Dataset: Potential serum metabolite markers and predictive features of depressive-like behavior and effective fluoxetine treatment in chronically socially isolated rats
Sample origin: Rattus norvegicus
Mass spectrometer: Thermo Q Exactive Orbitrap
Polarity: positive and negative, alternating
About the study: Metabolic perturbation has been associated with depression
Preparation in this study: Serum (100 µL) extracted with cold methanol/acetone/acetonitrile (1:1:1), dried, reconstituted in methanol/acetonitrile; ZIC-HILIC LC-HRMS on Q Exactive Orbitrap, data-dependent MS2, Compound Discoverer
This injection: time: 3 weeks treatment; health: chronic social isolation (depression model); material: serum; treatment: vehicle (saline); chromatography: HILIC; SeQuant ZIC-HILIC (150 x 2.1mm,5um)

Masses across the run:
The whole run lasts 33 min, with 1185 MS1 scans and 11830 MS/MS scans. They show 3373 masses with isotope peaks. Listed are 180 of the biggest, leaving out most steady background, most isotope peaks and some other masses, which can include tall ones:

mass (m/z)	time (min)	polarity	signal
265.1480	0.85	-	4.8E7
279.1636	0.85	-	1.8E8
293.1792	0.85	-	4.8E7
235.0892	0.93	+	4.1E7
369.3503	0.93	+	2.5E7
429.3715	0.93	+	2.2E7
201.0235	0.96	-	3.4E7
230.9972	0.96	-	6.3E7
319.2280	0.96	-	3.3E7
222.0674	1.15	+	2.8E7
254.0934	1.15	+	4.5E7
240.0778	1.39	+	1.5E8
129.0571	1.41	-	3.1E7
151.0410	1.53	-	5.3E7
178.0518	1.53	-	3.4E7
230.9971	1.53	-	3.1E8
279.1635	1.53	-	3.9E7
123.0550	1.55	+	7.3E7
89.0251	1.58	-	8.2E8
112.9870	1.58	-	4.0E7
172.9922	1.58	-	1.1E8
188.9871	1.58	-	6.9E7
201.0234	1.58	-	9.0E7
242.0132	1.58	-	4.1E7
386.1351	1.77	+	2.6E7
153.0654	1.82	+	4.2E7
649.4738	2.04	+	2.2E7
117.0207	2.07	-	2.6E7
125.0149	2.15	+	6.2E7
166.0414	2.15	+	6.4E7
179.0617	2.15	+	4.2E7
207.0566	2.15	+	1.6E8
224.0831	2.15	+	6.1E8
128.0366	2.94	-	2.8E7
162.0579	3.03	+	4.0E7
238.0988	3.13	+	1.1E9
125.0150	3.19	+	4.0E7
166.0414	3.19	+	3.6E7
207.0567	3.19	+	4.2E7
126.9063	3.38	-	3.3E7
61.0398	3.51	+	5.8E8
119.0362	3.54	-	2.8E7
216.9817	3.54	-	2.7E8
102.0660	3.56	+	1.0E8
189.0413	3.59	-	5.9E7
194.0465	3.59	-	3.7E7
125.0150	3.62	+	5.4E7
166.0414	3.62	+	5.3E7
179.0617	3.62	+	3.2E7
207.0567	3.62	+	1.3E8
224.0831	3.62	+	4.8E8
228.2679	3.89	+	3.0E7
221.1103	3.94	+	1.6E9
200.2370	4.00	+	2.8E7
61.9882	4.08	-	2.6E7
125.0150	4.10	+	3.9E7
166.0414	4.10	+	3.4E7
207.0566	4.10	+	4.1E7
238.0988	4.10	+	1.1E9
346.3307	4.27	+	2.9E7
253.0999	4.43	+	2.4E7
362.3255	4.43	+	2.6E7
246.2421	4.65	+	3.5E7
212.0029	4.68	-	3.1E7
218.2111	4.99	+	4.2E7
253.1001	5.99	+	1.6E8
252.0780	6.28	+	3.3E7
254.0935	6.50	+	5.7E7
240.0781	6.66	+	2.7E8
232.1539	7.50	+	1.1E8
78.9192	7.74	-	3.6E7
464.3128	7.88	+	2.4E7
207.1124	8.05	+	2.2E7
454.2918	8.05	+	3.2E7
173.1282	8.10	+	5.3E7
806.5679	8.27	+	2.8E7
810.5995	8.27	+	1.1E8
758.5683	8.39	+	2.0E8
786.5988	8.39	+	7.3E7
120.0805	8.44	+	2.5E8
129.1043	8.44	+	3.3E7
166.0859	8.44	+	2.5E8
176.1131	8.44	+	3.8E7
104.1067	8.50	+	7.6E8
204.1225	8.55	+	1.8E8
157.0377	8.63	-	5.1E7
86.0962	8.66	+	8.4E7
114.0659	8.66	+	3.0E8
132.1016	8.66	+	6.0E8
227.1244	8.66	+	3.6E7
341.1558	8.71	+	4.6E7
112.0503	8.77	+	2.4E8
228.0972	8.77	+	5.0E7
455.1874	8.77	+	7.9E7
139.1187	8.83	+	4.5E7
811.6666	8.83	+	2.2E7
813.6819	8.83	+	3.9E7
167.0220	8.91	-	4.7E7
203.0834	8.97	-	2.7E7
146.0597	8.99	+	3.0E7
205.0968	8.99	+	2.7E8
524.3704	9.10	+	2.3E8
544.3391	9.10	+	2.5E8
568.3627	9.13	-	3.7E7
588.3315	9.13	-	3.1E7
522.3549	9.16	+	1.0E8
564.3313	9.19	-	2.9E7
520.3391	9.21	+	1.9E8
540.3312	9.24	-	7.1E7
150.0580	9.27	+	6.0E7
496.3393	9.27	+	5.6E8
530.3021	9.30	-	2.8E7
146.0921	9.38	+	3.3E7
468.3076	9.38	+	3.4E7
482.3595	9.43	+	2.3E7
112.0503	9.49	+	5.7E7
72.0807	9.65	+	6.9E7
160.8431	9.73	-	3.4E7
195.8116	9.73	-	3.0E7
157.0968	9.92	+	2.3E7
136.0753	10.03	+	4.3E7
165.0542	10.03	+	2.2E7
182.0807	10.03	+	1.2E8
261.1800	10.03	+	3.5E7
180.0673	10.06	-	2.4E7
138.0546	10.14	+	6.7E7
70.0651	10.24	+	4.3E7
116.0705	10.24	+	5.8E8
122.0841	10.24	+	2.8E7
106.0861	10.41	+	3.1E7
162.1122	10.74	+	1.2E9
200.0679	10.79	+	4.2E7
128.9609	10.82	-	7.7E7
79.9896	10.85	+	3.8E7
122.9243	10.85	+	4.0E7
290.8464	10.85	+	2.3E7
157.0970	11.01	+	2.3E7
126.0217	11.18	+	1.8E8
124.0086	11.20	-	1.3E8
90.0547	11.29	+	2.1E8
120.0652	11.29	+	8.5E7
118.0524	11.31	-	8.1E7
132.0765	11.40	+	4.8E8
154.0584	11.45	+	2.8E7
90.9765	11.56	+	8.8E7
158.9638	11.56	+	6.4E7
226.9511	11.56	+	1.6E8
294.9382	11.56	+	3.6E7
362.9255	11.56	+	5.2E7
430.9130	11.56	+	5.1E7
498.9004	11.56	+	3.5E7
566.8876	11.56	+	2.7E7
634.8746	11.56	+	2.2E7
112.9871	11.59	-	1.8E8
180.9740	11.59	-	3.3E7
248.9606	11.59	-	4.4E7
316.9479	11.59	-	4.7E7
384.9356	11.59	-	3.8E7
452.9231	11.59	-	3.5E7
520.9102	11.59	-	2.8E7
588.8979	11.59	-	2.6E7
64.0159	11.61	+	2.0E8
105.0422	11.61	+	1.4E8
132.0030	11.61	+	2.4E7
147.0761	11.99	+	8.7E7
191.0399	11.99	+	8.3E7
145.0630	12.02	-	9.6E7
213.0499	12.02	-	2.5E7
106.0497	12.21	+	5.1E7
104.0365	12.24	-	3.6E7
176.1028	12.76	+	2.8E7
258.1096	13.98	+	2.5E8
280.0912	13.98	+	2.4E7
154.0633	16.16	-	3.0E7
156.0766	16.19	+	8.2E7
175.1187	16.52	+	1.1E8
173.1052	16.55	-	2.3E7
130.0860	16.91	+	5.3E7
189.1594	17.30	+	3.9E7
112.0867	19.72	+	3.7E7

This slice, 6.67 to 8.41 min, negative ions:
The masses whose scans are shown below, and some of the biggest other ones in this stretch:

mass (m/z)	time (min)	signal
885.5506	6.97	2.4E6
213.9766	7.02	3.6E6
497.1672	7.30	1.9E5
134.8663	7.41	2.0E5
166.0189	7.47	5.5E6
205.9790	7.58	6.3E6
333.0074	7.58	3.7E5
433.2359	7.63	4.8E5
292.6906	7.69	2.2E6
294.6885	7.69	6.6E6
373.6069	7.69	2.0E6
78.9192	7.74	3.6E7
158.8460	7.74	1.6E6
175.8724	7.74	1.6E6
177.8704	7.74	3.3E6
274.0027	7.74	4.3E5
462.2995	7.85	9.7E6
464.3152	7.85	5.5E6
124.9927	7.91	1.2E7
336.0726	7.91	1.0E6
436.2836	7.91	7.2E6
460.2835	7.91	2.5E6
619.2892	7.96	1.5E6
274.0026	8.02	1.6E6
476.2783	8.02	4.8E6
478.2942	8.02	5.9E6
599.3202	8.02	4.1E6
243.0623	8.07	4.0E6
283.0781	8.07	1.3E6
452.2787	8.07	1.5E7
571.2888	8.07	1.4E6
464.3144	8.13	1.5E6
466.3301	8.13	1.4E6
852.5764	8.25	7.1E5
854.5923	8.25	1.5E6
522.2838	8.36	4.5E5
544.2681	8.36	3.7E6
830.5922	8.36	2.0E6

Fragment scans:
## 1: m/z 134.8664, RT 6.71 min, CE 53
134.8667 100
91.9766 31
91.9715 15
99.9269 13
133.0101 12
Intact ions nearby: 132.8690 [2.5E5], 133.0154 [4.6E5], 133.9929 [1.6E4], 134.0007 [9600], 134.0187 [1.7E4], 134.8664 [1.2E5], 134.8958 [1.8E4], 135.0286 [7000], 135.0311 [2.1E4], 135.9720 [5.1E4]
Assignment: Likely inorganic or metal-containing ion.

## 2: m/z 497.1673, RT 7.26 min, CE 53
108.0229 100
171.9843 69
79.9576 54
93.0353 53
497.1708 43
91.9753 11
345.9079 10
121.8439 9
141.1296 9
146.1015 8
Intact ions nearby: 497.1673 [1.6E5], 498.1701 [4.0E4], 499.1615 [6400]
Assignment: C24H33O7S2-; most likely C24H34O7S2 as [M-H]-. No structure assigned.
Annotated peaks: 93.0353 = C6H5O- | 108.0229 = C6H4O2-• | 141.1296 = C9H17O- | 171.9843 = C6H4O4S-• | 497.1708 = C24H33O7S2- precursor
Chance of each structure for C24H34O7S2 [M-H]-: 4-dodecyl-2-(4-sulfophenoxy)benzenesulfonic acid, CCCCCCCCCCCCc1ccc(S(=O)(=O)O)c(Oc2ccc(S(=O)(=O)O)cc2)c1 (22%) | 2-dodecyl-4-(4-sulfophenoxy)benzenesulfonic acid, CCCCCCCCCCCCc1cc(Oc2ccc(S(=O)(=O)O)cc2)ccc1S(=O)(=O)O (7%) | 2-dodecyl-6-(4-sulfophenoxy)benzenesulfonic acid, CCCCCCCCCCCCc1cccc(Oc2ccc(S(=O)(=O)O)cc2)c1S(=O)(=O)O (7%) | 2-dodecyl-3-(2-sulfophenoxy)benzenesulfonic acid, CCCCCCCCCCCCc1c(Oc2ccccc2S(=O)(=O)O)cccc1S(=O)(=O)O (5%) | 5-dodecyl-2-(4-sulfophenoxy)benzenesulfonic acid, CCCCCCCCCCCCc1ccc(Oc2ccc(S(=O)(=O)O)cc2)c(S(=O)(=O)O)c1 (4%) | not listed (55%)

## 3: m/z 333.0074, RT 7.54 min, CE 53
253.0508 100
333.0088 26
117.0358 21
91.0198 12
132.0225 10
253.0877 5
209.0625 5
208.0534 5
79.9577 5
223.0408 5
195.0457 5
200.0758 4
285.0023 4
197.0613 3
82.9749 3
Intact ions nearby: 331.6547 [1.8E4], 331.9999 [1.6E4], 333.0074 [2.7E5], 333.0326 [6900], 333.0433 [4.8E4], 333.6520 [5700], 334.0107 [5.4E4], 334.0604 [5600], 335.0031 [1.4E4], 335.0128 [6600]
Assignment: C15H9O7S-; most likely C15H10O7S as [M-H]-. No structure assigned.
Annotated peaks: 117.0358 = C8H5O- | 195.0457 = C13H7O2- | 253.0508 = C15H9O4- | 333.0088 = C15H9O7S- precursor
Chance of each structure for C15H10O7S [M-H]-: Daidzein 4'-sulfate, O=c1c(-c2ccc(OS(=O)(=O)O)cc2)coc2cc(O)ccc12 (7%) | O=c1cc(-c2cccc(OS(=O)(=O)O)c2)oc2cc(O)ccc12 (6%) | O=c1cc(-c2ccc(O)cc2)oc2ccc(OS(=O)(=O)O)cc12 (in silico) (3%) | O=c1cc(-c2ccc(O)cc2)oc2cc(OS(=O)(=O)O)ccc12 (in silico) (3%) | not listed (81%)

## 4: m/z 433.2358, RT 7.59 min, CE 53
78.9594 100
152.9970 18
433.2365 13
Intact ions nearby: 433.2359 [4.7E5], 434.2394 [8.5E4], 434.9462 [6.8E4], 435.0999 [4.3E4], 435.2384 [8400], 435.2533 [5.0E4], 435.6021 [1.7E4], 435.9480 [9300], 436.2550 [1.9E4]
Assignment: C21H38O7P-; most likely C21H39O7P as [M-H]-. No structure assigned.
Annotated peaks: 78.9594 = O3P- | 152.9970 = C3H6O5P- | 433.2365 = C21H38O7P- precursor

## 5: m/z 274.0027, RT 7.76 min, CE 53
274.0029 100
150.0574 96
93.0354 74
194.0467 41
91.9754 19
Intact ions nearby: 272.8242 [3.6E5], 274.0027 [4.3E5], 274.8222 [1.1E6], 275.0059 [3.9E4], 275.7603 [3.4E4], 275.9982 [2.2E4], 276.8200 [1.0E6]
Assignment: C9H8NO7S-; most likely C9H9NO7S as [M-H]-. No structure assigned.
Annotated peaks: 93.0354 = C6H5O- | 150.0574 = C8H8NO2- | 194.0467 = C9H8NO4- | 274.0029 = C9H8NO7S- precursor
Chance of each structure for C9H9NO7S [M-H]-: 4-Hydroxyhippuric acid sulfate, O=C(O)CNC(=O)c1cccc(OS(=O)(=O)O)c1 (26%) | not listed (74%)

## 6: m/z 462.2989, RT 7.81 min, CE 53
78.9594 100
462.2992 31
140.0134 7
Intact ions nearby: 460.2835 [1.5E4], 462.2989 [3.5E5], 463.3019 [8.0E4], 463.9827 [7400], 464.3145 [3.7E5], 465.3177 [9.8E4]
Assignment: C23H45NO6P-; most likely C23H46NO6P as [M-H]-. No structure assigned.
Annotated peaks: 78.9594 = O3P- | 462.2992 = C23H45NO6P- precursor

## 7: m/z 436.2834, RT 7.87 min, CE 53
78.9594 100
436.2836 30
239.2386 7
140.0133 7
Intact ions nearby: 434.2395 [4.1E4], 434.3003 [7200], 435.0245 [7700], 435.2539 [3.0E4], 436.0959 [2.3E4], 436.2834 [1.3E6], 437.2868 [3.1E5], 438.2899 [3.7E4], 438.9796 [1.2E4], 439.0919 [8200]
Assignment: C21H43NO6P-; most likely C21H44NO6P as [M-H]-. No structure assigned.
Annotated peaks: 78.9594 = O3P- | 239.2386 = C16H31O- | 436.2836 = C21H43NO6P- precursor

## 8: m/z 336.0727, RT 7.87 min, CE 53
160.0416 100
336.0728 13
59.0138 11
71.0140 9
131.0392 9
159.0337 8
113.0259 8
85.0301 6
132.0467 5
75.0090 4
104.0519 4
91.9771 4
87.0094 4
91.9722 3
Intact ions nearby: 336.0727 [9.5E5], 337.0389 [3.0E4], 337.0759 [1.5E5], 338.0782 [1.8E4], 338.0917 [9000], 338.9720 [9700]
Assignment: C15H14NO8-; most likely C15H15NO8 as [M-H]-. No structure assigned.
Annotated peaks: 59.0138 = C2H3O2- | 71.0140 = C3H3O2- | 75.0090 = C2H3O3- | 85.0301 = C4H5O2- | 104.0519 = C7H6N- | 132.0467 = C8H6NO- | 160.0416 = C9H6NO2- | 336.0728 = C15H14NO8- precursor

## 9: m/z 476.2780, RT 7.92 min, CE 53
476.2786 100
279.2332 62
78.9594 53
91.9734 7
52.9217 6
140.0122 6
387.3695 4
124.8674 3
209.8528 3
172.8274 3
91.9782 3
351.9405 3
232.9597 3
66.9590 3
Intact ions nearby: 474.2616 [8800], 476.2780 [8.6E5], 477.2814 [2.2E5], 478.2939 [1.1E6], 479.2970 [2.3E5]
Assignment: LPE 18:2, C23H44NO7P, [M-H]-; lysophosphatidylethanolamine by its class-specific fragments. Double-bond position and branching are not determined.
Annotated peaks: 78.9594 = O3P- | 140.0122 = C2H7NO4P- | 279.2332 = C18H31O2- | 476.2786 = C23H43NO7P- precursor

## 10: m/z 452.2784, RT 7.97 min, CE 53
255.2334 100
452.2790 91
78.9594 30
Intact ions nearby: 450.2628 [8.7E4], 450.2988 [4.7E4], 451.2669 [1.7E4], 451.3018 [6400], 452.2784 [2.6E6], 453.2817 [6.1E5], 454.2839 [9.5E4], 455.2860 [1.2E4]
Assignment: [M-H]- of LPE 16:0, C21H44NO7P (rule-based lipid annotation). The spectrum gives chain length, not branching or attachment site.
Annotated peaks: 78.9594 = O3P- | 255.2334 = C16H31O2- | 452.2790 = C21H43NO7P- precursor

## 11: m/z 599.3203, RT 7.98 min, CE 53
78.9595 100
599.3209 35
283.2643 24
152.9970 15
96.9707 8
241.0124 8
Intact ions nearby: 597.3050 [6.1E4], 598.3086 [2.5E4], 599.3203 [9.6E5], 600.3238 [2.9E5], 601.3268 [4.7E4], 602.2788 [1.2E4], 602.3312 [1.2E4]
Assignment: [M-H]- of LPI 18:0, C27H53O12P (rule-based lipid annotation).
Annotated peaks: 78.9595 = O3P- | 96.9707 = H2O4P- | 152.9970 = C3H6O5P- | 241.0124 = C6H10O8P- | 283.2643 = C18H35O2- | 599.3209 = C27H52O12P- precursor

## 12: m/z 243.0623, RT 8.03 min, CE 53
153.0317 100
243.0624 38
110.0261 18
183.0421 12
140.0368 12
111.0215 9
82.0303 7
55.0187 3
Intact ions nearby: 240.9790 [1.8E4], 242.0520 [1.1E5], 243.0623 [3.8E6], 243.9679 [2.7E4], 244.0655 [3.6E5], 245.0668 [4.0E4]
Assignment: The ion is C9H11N2O6-. Class: Nucleoside and nucleotide analogues.
Annotated peaks: 82.0303 = C4H4NO- | 153.0317 = C6H5N2O3- | 183.0421 = C7H7N2O4- | 243.0624 = C9H11N2O6- precursor

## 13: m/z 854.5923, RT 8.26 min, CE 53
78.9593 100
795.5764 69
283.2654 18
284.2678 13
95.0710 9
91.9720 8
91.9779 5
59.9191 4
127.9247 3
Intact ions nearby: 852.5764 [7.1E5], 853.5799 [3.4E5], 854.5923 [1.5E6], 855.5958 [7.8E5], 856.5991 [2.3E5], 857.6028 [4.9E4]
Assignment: C47H85NO10P-; most likely C46H84NO8P as [M+HCOO]-. No structure assigned. A better scan would help confirm this.
Annotated peaks: 78.9593 = O3P- | 283.2654 = C18H35O2-

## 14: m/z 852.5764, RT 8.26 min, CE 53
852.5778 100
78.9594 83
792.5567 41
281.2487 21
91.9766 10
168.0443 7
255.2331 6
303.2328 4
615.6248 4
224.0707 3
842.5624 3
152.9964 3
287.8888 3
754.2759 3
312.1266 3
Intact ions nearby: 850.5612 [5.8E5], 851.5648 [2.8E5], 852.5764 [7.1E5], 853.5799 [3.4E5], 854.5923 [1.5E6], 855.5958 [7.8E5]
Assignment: The fragments point to phosphatidylcholine: PC 18:1_20:4, C46H82NO8P, [M+HCOO]-.
Annotated peaks: 78.9594 = O3P- | 168.0443 = C4H11NO4P- | 255.2331 = C16H31O2- | 281.2487 = C18H33O2- | 303.2328 = C20H31O2- | 792.5567 = C45H79NO8P- | 852.5778 = C47H83NO10P- precursor

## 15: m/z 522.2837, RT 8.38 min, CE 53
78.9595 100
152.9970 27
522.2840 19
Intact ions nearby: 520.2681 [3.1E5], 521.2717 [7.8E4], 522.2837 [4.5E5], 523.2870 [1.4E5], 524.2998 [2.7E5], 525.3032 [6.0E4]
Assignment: C24H45NO9P-; most likely C24H46NO9P as [M-H]-. No structure assigned.
Annotated peaks: 78.9595 = O3P- | 152.9970 = C3H6O5P- | 522.2840 = C24H45NO9P- precursor

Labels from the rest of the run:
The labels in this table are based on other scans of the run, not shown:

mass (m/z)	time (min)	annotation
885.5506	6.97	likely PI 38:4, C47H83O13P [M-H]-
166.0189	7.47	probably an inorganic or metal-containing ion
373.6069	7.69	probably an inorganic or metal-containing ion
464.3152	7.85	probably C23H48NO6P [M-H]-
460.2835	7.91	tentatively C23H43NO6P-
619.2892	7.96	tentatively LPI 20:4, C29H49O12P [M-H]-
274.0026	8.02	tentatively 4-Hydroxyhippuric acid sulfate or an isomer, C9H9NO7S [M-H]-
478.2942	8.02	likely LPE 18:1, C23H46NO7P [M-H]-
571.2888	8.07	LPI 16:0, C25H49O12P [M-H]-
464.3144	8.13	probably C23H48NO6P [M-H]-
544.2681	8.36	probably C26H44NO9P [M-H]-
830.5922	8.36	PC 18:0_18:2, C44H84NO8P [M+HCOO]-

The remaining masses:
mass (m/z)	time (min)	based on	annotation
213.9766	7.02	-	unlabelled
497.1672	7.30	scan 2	probably C24H34O7S2 [M-H]-
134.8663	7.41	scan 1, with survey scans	probably an isotope peak of 132.8691
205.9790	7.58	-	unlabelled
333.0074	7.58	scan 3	probably C15H10O7S [M-H]-
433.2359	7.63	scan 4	probably C21H39O7P [M-H]-
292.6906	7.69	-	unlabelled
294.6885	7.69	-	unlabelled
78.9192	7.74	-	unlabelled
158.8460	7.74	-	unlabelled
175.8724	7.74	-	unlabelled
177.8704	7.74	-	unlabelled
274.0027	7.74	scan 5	probably C9H9NO7S [M-H]-
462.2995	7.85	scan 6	probably C23H46NO6P [M-H]-
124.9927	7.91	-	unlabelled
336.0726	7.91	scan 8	probably C15H15NO8 [M-H]-
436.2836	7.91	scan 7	probably C21H44NO6P [M-H]-
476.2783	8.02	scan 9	LPE 18:2, C23H44NO7P [M-H]-
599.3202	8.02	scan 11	LPI 18:0, C27H53O12P [M-H]-
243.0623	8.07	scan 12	C9H11N2O6-
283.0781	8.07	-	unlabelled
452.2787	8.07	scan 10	LPE 16:0, C21H44NO7P [M-H]-
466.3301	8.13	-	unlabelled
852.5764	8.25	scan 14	PC 18:1_20:4, C46H82NO8P [M+HCOO]-
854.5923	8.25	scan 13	probably C46H84NO8P [M+HCOO]-
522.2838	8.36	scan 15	probably C24H46NO9P [M-H]-